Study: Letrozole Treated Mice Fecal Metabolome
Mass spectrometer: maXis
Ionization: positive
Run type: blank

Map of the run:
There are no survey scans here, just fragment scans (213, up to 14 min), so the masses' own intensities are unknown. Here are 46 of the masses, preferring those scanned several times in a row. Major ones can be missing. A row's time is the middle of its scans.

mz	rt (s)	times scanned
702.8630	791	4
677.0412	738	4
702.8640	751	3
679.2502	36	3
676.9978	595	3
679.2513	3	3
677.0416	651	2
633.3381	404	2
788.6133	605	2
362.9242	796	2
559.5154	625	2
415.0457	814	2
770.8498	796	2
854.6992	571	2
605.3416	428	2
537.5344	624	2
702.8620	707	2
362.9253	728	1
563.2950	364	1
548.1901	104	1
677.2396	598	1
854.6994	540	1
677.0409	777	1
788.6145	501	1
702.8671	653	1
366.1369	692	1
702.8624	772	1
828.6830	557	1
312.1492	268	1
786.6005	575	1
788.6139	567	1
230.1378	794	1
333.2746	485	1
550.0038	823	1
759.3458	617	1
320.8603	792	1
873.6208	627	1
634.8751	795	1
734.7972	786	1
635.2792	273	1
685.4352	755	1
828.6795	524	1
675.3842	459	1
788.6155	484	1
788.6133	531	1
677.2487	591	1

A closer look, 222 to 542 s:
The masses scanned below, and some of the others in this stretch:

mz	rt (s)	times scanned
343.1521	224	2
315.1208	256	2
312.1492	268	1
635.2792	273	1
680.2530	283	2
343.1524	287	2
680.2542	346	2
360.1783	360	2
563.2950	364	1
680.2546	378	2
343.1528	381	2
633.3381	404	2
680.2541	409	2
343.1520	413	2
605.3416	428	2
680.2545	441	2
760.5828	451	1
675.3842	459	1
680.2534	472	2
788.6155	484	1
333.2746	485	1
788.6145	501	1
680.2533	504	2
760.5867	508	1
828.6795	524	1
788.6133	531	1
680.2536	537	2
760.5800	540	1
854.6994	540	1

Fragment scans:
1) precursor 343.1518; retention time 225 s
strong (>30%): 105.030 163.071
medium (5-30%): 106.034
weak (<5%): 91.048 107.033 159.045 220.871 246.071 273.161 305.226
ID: The ion is C20H23O5+. A better scan would help confirm this. Some main peaks are unassigned, so the spectrum may be mixed.

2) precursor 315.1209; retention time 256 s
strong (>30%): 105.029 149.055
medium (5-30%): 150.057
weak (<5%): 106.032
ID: The ion is C18H19O5+. A better scan would help confirm this. Some main peaks are unassigned, so the spectrum may be mixed.

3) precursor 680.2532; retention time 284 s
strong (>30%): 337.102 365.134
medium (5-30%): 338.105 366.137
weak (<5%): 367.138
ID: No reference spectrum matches. Tentative formulas, best first: C32H42NO15+ 0.36.

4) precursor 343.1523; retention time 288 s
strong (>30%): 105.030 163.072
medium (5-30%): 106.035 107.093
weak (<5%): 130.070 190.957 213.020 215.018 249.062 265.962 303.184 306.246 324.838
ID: The ion is C20H23O5+. A better scan would help confirm this. Some main peaks are unassigned, so the spectrum may be mixed.

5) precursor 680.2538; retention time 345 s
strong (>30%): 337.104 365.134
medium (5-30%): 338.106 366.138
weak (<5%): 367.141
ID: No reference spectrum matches. Tentative formulas, best first: C32H42NO15+ 0.32.

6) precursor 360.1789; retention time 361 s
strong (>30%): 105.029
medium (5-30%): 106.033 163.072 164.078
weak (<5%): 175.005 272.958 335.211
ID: Tentative composition C20H26NO5+. A better scan would help confirm this. Some main peaks are unassigned, so the spectrum may be mixed.

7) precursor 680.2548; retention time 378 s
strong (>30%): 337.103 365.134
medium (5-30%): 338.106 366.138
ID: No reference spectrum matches. Tentative formulas, best first: C32H42NO15+ 0.21.

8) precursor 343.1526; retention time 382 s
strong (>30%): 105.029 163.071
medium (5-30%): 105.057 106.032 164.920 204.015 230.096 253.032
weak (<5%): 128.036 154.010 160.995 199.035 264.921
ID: The ion is C20H23O5+. A better scan would help confirm this. Some main peaks are unassigned, so the spectrum may be mixed.

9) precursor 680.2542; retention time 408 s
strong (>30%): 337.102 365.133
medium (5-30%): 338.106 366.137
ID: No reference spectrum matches. Tentative formulas, best first: C32H42NO15+ 0.26.

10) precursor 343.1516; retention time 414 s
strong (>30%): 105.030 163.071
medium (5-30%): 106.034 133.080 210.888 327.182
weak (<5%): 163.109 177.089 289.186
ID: The ion is C20H23O5+. A better scan would help confirm this. Some main peaks are unassigned, so the spectrum may be mixed.

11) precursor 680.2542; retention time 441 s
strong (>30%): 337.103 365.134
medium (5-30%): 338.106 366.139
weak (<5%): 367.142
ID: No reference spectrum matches. Tentative formulas, best first: C32H42NO15+ 0.30.

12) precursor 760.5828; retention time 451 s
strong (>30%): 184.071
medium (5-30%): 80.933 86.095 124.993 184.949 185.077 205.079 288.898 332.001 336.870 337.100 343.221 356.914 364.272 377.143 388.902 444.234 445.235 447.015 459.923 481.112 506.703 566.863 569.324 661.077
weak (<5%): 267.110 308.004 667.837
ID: phosphatidylcholine; PC 34:1; C42H82NO8P; [M+H]+.
Peak assignments: 267.110 C14H20O3P+; 184.071 C5H15NO4P+; 86.095 C5H12N+

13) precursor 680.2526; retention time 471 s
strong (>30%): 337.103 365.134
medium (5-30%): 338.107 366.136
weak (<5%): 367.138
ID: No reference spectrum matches. Tentative formulas, best first: C32H42NO15+ 0.35.

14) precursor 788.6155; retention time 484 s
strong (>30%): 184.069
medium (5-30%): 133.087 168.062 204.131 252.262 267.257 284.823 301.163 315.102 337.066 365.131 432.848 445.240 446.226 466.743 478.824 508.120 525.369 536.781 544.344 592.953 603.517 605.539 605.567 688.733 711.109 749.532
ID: Tentative composition C44H87NO8P+.

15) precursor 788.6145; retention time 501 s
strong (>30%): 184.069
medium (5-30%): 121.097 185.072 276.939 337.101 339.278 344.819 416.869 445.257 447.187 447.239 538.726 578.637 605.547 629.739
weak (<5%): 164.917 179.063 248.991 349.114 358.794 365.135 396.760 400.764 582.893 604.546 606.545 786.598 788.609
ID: Lipid: PC 36:1 (C44H86NO8P, [M+H]+). Sum composition; the individual chains are not resolved.

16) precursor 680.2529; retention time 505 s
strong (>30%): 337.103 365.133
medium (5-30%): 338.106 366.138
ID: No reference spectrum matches. Tentative formulas, best first: C32H42NO15+ 0.33.

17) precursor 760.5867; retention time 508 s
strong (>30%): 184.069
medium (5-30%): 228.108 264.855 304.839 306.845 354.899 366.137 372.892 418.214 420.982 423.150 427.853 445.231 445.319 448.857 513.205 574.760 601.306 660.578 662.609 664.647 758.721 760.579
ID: Tentative composition C42H83NO8P+. Some main peaks are unassigned, so the spectrum may be mixed.

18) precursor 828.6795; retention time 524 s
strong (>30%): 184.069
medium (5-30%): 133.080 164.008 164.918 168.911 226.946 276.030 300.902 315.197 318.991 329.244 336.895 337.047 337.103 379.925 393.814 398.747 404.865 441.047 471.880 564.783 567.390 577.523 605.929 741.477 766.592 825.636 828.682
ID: Tentative composition C48H95NO7P+. Some main peaks are unassigned, so the spectrum may be mixed.

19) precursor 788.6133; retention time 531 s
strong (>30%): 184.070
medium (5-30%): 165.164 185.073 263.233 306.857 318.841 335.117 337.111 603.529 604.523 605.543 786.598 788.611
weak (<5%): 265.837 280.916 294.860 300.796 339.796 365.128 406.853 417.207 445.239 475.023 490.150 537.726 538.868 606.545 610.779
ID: phosphatidylcholine; PC 36:1; C44H86NO8P; [M+H]+. Only the total of carbons and double bonds is known.
Peak assignments: 788.611 C44H87NO8P+ (precursor); 605.543 C39H73O4+ loss of C5H14NO4P; 604.523 C38H70NO4+; 603.529 C39H71O4+; 263.233 C18H31O+

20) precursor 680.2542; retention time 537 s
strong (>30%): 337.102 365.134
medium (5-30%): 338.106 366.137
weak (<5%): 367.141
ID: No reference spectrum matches. Tentative formulas, best first: C32H42NO15+ 0.29.

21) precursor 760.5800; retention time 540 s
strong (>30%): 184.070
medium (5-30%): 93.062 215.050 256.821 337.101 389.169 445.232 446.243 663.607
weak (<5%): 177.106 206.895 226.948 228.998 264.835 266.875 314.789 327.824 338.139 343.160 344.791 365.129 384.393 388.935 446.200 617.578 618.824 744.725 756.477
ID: PC 34:1, C42H82NO8P, [M+H]+; phosphatidylcholine by its class-specific fragments.

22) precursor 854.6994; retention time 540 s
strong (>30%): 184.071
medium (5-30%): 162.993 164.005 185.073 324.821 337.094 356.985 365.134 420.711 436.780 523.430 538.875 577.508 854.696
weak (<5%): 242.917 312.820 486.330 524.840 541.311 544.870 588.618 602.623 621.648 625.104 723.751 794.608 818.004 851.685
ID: Level 3: PC O-42:3 | C50H96NO7P | [M+H]+.
Peak assignments: 854.696 C50H97NO7P+ (precursor); 621.648 C42H85O2+; 486.330 C26H49NO5P+; 184.071 C5H15NO4P+

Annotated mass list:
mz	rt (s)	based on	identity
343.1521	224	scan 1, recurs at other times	probably C20H23O5+ (the spectrum may be mixed) (perhaps background, or a peak's tail)
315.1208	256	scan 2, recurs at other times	probably C18H19O5+ (the spectrum may be mixed) (perhaps background, or a peak's tail)
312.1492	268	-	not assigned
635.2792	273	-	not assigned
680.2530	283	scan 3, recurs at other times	not assigned (perhaps background, or a peak's tail)
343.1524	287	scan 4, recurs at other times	probably C20H23O5+ (the spectrum may be mixed) (perhaps background, or a peak's tail)
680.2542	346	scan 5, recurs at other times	not assigned (perhaps background, or a peak's tail)
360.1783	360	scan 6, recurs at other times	tentatively C20H26NO5+ (the spectrum may be mixed) (perhaps background, or a peak's tail)
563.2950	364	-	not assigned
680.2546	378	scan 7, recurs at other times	not assigned (perhaps background, or a peak's tail)
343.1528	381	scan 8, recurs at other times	probably C20H23O5+ (the spectrum may be mixed) (perhaps background, or a peak's tail)
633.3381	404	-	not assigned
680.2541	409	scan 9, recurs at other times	not assigned (perhaps background, or a peak's tail)
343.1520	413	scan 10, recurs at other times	probably C20H23O5+ (the spectrum may be mixed) (perhaps background, or a peak's tail)
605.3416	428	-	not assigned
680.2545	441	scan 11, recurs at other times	not assigned (perhaps background, or a peak's tail)
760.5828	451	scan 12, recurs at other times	PC 34:1, C42H82NO8P [M+H]+ (perhaps background, or a peak's tail)
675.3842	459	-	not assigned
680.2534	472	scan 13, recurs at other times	not assigned (perhaps background, or a peak's tail)
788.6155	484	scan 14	tentatively C44H87NO8P+
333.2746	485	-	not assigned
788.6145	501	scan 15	PC 36:1, C44H86NO8P [M+H]+
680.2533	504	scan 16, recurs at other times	not assigned (perhaps background, or a peak's tail)
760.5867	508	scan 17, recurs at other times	tentatively C42H83NO8P+ (the spectrum may be mixed) (perhaps background, or a peak's tail)
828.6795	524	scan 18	tentatively C48H95NO7P+ (the spectrum may be mixed)
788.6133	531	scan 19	PC 36:1, C44H86NO8P [M+H]+
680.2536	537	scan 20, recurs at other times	not assigned (perhaps background, or a peak's tail)
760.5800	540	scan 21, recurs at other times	PC 34:1, C42H82NO8P [M+H]+ (perhaps background, or a peak's tail)
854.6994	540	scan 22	PC O-42:3, C50H96NO7P [M+H]+